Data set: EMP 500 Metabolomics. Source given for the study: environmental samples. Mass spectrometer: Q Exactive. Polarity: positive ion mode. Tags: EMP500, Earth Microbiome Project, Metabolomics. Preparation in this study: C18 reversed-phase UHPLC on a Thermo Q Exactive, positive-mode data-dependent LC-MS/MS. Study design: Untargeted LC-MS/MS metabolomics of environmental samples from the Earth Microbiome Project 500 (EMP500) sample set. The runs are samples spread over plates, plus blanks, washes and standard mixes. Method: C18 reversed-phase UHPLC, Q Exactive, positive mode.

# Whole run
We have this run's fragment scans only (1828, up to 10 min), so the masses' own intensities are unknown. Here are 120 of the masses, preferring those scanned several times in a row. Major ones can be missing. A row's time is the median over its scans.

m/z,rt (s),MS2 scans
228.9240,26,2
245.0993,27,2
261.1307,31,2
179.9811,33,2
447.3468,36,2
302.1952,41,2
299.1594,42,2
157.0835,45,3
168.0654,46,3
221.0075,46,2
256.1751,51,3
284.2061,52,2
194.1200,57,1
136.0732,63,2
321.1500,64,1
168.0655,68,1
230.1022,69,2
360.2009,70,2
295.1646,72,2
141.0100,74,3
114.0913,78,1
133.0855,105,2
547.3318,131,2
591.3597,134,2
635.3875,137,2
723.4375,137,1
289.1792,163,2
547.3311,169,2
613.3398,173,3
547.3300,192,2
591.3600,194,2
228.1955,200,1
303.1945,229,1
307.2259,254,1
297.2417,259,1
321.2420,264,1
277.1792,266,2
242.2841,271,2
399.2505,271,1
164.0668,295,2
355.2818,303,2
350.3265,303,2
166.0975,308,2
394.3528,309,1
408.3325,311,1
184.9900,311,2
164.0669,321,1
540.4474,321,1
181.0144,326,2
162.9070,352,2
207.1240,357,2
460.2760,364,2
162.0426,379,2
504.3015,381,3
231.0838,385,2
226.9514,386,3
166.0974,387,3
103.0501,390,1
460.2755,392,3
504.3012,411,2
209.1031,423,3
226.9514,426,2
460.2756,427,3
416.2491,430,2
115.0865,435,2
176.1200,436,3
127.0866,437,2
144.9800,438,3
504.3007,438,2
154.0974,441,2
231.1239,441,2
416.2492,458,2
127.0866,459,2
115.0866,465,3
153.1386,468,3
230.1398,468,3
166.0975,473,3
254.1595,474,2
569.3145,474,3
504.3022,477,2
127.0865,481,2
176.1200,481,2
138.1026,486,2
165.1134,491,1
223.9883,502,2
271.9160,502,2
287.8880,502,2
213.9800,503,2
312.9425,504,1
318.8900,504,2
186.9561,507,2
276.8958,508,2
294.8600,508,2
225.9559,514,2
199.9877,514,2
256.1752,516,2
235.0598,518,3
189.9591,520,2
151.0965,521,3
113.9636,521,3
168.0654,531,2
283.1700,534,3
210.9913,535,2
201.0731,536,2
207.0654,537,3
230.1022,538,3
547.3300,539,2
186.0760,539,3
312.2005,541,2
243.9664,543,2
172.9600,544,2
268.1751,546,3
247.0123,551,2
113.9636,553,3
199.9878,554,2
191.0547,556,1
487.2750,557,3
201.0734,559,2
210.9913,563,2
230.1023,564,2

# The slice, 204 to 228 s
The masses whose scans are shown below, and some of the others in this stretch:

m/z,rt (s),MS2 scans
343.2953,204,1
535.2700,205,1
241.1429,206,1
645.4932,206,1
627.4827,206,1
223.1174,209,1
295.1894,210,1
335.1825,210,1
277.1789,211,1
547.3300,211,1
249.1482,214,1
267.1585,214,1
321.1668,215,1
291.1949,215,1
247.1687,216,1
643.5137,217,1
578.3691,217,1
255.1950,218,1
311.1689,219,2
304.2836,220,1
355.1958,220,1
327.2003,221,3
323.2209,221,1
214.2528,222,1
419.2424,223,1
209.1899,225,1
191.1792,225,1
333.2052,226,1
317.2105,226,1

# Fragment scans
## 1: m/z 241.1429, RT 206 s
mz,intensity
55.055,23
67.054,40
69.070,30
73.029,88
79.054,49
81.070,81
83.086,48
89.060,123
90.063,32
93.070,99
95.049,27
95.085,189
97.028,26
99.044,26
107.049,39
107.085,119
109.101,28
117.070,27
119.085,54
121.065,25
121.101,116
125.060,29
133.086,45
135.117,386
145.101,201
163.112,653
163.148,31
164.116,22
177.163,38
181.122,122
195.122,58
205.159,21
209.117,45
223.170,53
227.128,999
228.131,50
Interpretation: Likely formula C13H20O4 ([M+H]+, ion C13H21O4+).
Peak assignments:
- 227.128 C12H19O4+ (loss of CH2)
- 209.117 C12H17O3+ (loss of CH4O)
- 181.122 C11H17O2+ (loss of C2H4O2)
- 163.112 C11H15O+ (loss of C2H6O3)
- 145.101 C11H13+
- 135.117 C10H15+
- 121.101 C9H13+
- 119.085 C9H11+
- 107.085 C8H11+
- 95.085 C7H11+
- 93.070 C7H9+
- 89.060 C4H9O2+
- 83.086 C6H11+
- 81.070 C6H9+
- 79.054 C6H7+
- 73.029 C3H5O2+
- 67.054 C5H7+

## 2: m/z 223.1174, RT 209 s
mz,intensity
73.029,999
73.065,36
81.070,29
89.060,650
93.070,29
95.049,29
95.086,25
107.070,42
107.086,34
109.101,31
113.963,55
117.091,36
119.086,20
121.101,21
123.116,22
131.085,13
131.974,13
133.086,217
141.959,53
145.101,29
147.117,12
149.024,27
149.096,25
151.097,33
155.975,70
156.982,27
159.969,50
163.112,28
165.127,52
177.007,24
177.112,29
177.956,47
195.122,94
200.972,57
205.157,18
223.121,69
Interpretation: Likely formula C9H18O6 ([M+H]+, ion C9H19O6+). Likely class: Carboxylic acids and derivatives.
Peak assignments:
- 195.122 C8H19O5+ (loss of CO)
- 107.070 C4H11O3+
- 89.060 C4H9O2+
- 73.029 C3H5O2+
Structure candidates for C9H18O6 [M+H]+, most likely first:
- 2-[2-[2-(2-hydroxyethoxy)ethoxy]ethoxy]ethyl formate, O=COCCOCCOCCOCCO, p=0.61
- other, p=0.39

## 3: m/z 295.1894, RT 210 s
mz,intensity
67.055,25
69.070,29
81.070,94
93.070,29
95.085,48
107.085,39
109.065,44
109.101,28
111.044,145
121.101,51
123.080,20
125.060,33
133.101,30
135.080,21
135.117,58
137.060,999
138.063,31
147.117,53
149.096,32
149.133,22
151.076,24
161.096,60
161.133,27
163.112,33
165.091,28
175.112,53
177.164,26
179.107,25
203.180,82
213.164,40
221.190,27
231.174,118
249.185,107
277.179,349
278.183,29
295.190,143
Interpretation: Composition C17H27O4+; not identified further.
Peak assignments:
- 295.190 precursor
- 277.179 C17H25O3+ (loss of H2O)
- 249.185 C16H25O2+ (loss of CH2O2)
- 231.174 C16H23O+ (loss of CH2O2 + H2O)
- 203.180 C15H23+ (loss of C2H4O4)
- 175.112 C12H15O+
- 161.096 C11H13O+
- 147.117 C11H15+
- 137.060 C8H9O2+
- 135.117 C10H15+
- 121.101 C9H13+
- 111.044 C6H7O2+
- 109.065 C7H9O+
- 95.085 C7H11+
- 81.070 C6H9+

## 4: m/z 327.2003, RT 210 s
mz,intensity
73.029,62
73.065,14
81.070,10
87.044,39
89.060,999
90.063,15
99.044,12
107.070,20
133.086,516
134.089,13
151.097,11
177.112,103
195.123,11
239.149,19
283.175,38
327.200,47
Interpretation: Composition C14H31O8+; not identified further. Likely class: Organooxygen compounds. Possibly formed in the source.
Peak assignments:
- 327.200 precursor
- 177.112 C8H17O4+
- 89.060 C4H9O2+
- 73.029 C3H5O2+

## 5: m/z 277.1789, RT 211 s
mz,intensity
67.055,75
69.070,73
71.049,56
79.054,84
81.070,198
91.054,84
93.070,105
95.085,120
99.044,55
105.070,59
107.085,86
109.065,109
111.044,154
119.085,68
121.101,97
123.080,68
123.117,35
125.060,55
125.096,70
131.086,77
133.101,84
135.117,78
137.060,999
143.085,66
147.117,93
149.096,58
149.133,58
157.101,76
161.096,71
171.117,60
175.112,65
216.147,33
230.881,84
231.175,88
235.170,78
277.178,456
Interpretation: Composition C17H25O3+; not identified further.
Peak assignments:
- 277.178 precursor
- 235.170 C15H23O2+ (loss of C2H2O)
- 231.175 C16H23O+ (loss of CH2O2)
- 175.112 C12H15O+
- 171.117 C13H15+
- 161.096 C11H13O+
- 157.101 C12H13+
- 149.133 C11H17+
- 149.096 C10H13O+
- 147.117 C11H15+
- 143.085 C11H11+
- 137.060 C8H9O2+
- 135.117 C10H15+
- 131.086 C10H11+
- 125.096 C8H13O+
- 125.060 C7H9O2+
- 123.080 C8H11O+
- 121.101 C9H13+
- 119.085 C9H11+
- 111.044 C6H7O2+
- 109.065 C7H9O+
- 107.085 C8H11+
- 105.070 C8H9+
- 99.044 C5H7O2+
- 95.085 C7H11+
- 93.070 C7H9+
- 91.054 C7H7+
- 81.070 C6H9+
- 79.054 C6H7+
- 71.049 C4H7O+
- 69.070 C5H9+
- 67.055 C5H7+

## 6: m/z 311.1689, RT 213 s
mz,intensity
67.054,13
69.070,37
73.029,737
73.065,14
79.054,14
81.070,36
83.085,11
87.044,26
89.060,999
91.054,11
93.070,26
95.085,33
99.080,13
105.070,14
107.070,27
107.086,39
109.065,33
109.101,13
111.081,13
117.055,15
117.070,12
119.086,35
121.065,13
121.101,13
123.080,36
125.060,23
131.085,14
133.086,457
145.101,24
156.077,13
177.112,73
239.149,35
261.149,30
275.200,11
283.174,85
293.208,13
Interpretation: Likely formula C13H26O8 ([M+H]+, ion C13H27O8+). Likely class: Carboxylic acids and derivatives.
Peak assignments:
- 283.174 C12H27O7+ (loss of CO)
- 177.112 C8H17O4+
- 89.060 C4H9O2+
- 73.029 C3H5O2+
Structure candidates for C13H26O8 [M+H]+, most likely first:
- O=COCCOCCOCCOCCOCCOCCO, p=0.57
- O=C(O)CCOCCOCCOCCOCCOCCO, p=0.03
- other, p=0.40

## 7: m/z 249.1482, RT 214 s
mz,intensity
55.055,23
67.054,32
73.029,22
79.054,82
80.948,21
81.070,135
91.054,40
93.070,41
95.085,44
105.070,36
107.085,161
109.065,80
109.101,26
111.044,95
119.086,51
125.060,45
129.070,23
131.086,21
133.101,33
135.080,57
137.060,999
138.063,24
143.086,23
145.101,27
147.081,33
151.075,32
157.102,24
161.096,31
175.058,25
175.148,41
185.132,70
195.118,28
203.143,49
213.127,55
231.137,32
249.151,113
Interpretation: Composition C15H21O3+; not identified further.
Peak assignments:
- 249.151 precursor
- 213.127 C15H17O+ (loss of 2 H2O)
- 203.143 C14H19O+ (loss of CH2O2)
- 185.132 C14H17+ (loss of CH2O2 + H2O)
- 175.148 C13H19+ (loss of C2H2O3)
- 137.060 C8H9O2+
- 135.080 C9H11O+
- 125.060 C7H9O2+
- 119.086 C9H11+
- 111.044 C6H7O2+
- 109.065 C7H9O+
- 107.085 C8H11+
- 95.085 C7H11+
- 93.070 C7H9+
- 91.054 C7H7+
- 81.070 C6H9+
- 79.054 C6H7+

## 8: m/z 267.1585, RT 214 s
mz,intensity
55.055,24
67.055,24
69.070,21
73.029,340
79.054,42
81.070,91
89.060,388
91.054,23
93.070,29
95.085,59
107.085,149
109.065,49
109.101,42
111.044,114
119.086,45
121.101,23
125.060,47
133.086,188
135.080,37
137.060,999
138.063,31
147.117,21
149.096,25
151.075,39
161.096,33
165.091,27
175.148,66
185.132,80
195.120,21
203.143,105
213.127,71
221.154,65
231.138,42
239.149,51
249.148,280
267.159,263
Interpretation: Composition C15H23O4+; not identified further.
Peak assignments:
- 267.159 precursor
- 249.148 C15H21O3+ (loss of H2O)
- 231.138 C15H19O2+ (loss of 2 H2O)
- 221.154 C14H21O2+ (loss of CH2O2)
- 213.127 C15H17O+ (loss of 3 H2O)
- 203.143 C14H19O+ (loss of CH2O2 + H2O)
- 185.132 C14H17+
- 175.148 C13H19+ (loss of C2H4O4)
- 137.060 C8H9O2+
- 125.060 C7H9O2+
- 119.086 C9H11+
- 111.044 C6H7O2+
- 109.101 C8H13+
- 109.065 C7H9O+
- 107.085 C8H11+
- 95.085 C7H11+
- 81.070 C6H9+
- 79.054 C6H7+
- 73.029 C3H5O2+

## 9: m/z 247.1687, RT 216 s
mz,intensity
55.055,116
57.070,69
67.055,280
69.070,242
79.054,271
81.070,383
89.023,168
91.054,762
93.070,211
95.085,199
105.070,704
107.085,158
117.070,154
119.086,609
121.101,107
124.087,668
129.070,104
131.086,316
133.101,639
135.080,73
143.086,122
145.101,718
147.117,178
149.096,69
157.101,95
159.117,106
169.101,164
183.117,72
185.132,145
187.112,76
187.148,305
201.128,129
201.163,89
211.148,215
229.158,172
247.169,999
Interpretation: Composition C16H23O2+; not identified further.
Peak assignments:
- 247.169 precursor
- 229.158 C16H21O+ (loss of H2O)
- 211.148 C16H19+ (loss of 2 H2O)
- 201.163 C15H21+ (loss of CH2O2)
- 201.128 C14H17O+ (loss of C2H6O)
- 187.148 C14H19+ (loss of C2H4O2)
- 187.112 C13H15O+ (loss of C3H8O)
- 185.132 C14H17+ (loss of C2H6O2)
- 183.117 C14H15+
- 169.101 C13H13+
- 159.117 C12H15+ (loss of C4H8O2)
- 157.101 C12H13+ (loss of C4H10O2)
- 149.096 C10H13O+ (loss of C6H10O)
- 147.117 C11H15+
- 145.101 C11H13+
- 143.086 C11H11+
- 135.080 C9H11O+
- 131.086 C10H11+
- 129.070 C10H9+
- 121.101 C9H13+
- 119.086 C9H11+
- 117.070 C9H9+
- 107.085 C8H11+
- 105.070 C8H9+
- 95.085 C7H11+
- 93.070 C7H9+
- 91.054 C7H7+
- 81.070 C6H9+
- 79.054 C6H7+
- 69.070 C5H9+
- 67.055 C5H7+
- 57.070 C4H9+
- 55.055 C4H7+

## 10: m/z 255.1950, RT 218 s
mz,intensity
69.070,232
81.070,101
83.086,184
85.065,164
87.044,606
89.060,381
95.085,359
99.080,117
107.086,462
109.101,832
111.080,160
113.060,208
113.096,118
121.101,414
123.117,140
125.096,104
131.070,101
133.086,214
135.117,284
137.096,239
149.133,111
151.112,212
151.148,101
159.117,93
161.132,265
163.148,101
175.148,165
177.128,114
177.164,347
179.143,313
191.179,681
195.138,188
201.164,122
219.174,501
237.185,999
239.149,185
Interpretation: Composition C15H27O3+; not identified further.
Peak assignments:
- 237.185 C15H25O2+ (loss of H2O)
- 219.174 C15H23O+ (loss of 2 H2O)
- 201.164 C15H21+ (loss of 3 H2O)
- 195.138 C12H19O2+ (loss of C3H8O)
- 191.179 C14H23+ (loss of CH2O2 + H2O)
- 179.143 C12H19O+ (loss of C3H8O2)
- 177.164 C13H21+ (loss of C2H6O3)
- 177.128 C12H17O+
- 175.148 C13H19+
- 163.148 C12H19+ (loss of C3H8O3)
- 161.132 C12H17+
- 159.117 C12H15+
- 151.148 C11H19+
- 151.112 C10H15O+
- 149.133 C11H17+
- 137.096 C9H13O+
- 135.117 C10H15+
- 131.070 C6H11O3+
- 125.096 C8H13O+
- 123.117 C9H15+
- 121.101 C9H13+
- 113.096 C7H13O+
- 113.060 C6H9O2+
- 111.080 C7H11O+
- 109.101 C8H13+
- 107.086 C8H11+
- 99.080 C6H11O+
- 95.085 C7H11+
- 87.044 C4H7O2+
- 85.065 C5H9O+
- 83.086 C6H11+
- 81.070 C6H9+
- 69.070 C5H9+

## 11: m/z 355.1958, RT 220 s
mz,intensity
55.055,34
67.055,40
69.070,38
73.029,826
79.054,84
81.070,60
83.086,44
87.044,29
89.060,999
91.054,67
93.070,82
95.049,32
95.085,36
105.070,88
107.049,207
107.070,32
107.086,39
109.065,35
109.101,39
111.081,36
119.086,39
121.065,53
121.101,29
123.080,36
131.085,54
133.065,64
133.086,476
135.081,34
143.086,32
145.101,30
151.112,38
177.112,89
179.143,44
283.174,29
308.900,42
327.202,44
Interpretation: Likely formula C15H30O9 ([M+H]+, ion C15H31O9+).
Peak assignments:
- 327.202 C14H31O8+ (loss of CO)
- 179.143 C12H19O+
- 177.112 C8H17O4+
- 133.065 C9H9O+
- 131.085 C10H11+
- 121.065 C8H9O+
- 107.049 C7H7O+
- 105.070 C8H9+
- 93.070 C7H9+
- 91.054 C7H7+
- 89.060 C4H9O2+
- 83.086 C6H11+
- 81.070 C6H9+
- 79.054 C6H7+
- 73.029 C3H5O2+
- 67.055 C5H7+
Structure candidates for C15H30O9 [M+H]+, most likely first:
- O=COCCOCCOCCOCCOCCOCCOCCO (in silico), p=0.13
- O=C(O)CCOCCOCCOCCOCCOCCOCCO, p=0.07
- other, p=0.80

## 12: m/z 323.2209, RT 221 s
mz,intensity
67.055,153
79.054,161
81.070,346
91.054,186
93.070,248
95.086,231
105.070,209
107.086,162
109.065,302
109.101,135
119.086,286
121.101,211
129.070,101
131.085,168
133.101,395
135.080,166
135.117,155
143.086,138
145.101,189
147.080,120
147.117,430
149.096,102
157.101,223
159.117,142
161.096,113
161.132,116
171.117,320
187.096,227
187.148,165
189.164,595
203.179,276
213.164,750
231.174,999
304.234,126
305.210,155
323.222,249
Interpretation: Composition C19H31O4+; not identified further.
Peak assignments:
- 323.222 precursor
- 305.210 C19H29O3+ (loss of H2O)
- 231.174 C16H23O+ (loss of C3H8O3)
- 213.164 C16H21+
- 203.179 C15H23+
- 189.164 C14H21+
- 187.148 C14H19+
- 187.096 C9H15O4+
- 171.117 C13H15+
- 161.132 C12H17+
- 161.096 C11H13O+
- 159.117 C12H15+
- 157.101 C12H13+
- 149.096 C10H13O+
- 147.117 C11H15+
- 147.080 C10H11O+
- 145.101 C11H13+
- 143.086 C11H11+
- 135.117 C10H15+
- 135.080 C9H11O+
- 131.085 C10H11+
- 129.070 C10H9+
- 121.101 C9H13+
- 119.086 C9H11+
- 109.101 C8H13+
- 109.065 C7H9O+
- 107.086 C8H11+
- 105.070 C8H9+
- 95.086 C7H11+
- 93.070 C7H9+
- 91.054 C7H7+
- 81.070 C6H9+
- 79.054 C6H7+
- 67.055 C5H7+

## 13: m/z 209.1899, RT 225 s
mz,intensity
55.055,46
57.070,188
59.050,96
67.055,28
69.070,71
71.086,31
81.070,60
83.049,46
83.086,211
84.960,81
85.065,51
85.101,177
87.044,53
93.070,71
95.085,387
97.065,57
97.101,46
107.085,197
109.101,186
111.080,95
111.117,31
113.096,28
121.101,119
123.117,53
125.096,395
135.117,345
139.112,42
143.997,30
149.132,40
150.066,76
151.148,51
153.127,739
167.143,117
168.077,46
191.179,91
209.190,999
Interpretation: Composition C14H25O+; not identified further.
Peak assignments:
- 209.190 precursor
- 191.179 C14H23+ (loss of H2O)
- 167.143 C11H19O+ (loss of C3H6)
- 153.127 C10H17O+ (loss of C4H8)
- 151.148 C11H19+ (loss of C3H6O)
- 149.132 C11H17+ (loss of C3H8O)
- 139.112 C9H15O+ (loss of C5H10)
- 135.117 C10H15+ (loss of C4H10O)
- 125.096 C8H13O+ (loss of C6H12)
- 123.117 C9H15+ (loss of C5H10O)
- 121.101 C9H13+ (loss of C5H12O)
- 111.117 C8H15+ (loss of C6H10O)
- 111.080 C7H11O+ (loss of C7H14)
- 109.101 C8H13+
- 107.085 C8H11+
- 97.101 C7H13+
- 97.065 C6H9O+
- 95.085 C7H11+
- 93.070 C7H9+
- 85.101 C6H13+
- 85.065 C5H9O+
- 83.086 C6H11+
- 83.049 C5H7O+
- 81.070 C6H9+
- 71.086 C5H11+
- 69.070 C5H9+
- 59.050 C3H7O+
- 57.070 C4H9+
- 55.055 C4H7+

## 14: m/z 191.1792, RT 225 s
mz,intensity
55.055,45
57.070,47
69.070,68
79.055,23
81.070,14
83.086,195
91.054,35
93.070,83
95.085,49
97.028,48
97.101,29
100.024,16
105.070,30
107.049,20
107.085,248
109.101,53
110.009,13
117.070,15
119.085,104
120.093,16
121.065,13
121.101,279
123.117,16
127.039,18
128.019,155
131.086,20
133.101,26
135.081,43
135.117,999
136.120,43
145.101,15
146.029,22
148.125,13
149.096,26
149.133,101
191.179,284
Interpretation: Composition C14H23+; not identified further.
Peak assignments:
- 191.179 precursor
- 149.133 C11H17+ (loss of C3H6)
- 135.117 C10H15+ (loss of C4H8)
- 121.101 C9H13+ (loss of C5H10)
- 119.085 C9H11+ (loss of C5H12)
- 109.101 C8H13+ (loss of C6H10)
- 107.085 C8H11+ (loss of C6H12)
- 95.085 C7H11+ (loss of C7H12)
- 93.070 C7H9+ (loss of C7H14)
- 83.086 C6H11+
- 69.070 C5H9+
- 57.070 C4H9+
- 55.055 C4H7+

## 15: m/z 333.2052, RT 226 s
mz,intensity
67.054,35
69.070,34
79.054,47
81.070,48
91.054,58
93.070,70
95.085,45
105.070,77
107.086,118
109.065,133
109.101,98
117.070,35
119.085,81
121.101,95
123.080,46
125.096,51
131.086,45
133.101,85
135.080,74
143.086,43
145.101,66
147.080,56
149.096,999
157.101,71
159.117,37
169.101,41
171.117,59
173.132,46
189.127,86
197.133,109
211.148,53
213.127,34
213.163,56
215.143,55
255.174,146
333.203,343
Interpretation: Composition C20H29O4+; not identified further.
Peak assignments:
- 333.203 precursor
- 255.174 C18H23O+ (loss of C2H6O3)
- 215.143 C15H19O+
- 213.163 C16H21+
- 211.148 C16H19+
- 197.133 C15H17+
- 189.127 C13H17O+
- 173.132 C13H17+
- 171.117 C13H15+
- 169.101 C13H13+
- 157.101 C12H13+
- 149.096 C10H13O+
- 147.080 C10H11O+
- 145.101 C11H13+
- 143.086 C11H11+
- 135.080 C9H11O+
- 131.086 C10H11+
- 125.096 C8H13O+
- 123.080 C8H11O+
- 121.101 C9H13+
- 119.085 C9H11+
- 109.101 C8H13+
- 109.065 C7H9O+
- 107.086 C8H11+
- 105.070 C8H9+
- 95.085 C7H11+
- 93.070 C7H9+
- 91.054 C7H7+
- 81.070 C6H9+
- 79.054 C6H7+

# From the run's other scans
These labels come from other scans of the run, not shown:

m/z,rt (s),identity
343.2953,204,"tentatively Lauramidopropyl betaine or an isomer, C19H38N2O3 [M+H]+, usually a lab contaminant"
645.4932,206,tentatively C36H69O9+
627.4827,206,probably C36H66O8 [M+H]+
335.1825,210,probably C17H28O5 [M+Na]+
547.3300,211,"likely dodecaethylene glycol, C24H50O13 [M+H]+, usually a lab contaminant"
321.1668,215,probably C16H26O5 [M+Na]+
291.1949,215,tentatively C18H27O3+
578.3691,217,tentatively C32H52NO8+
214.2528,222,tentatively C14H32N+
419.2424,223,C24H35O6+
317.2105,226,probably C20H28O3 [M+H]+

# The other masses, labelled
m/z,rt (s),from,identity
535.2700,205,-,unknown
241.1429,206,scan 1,probably C13H20O4 [M+H]+
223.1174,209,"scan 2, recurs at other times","probably C9H18O6 [M+H]+ (perhaps background, or a peak's tail)"
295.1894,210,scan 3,C17H27O4+
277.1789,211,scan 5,C17H25O3+
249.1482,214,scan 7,C15H21O3+
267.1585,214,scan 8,C15H23O4+
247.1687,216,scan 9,C16H23O2+
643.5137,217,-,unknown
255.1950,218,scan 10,C15H27O3+
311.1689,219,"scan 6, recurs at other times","probably C13H26O8 [M+H]+ (perhaps background, or a peak's tail)"
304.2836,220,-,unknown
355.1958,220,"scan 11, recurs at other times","probably C15H30O9 [M+H]+ (perhaps background, or a peak's tail)"
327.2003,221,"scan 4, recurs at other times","C14H31O8+ (perhaps background, or a peak's tail)"
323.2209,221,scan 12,C19H31O4+
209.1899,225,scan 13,C14H25O+
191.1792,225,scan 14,C14H23+
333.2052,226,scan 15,C20H29O4+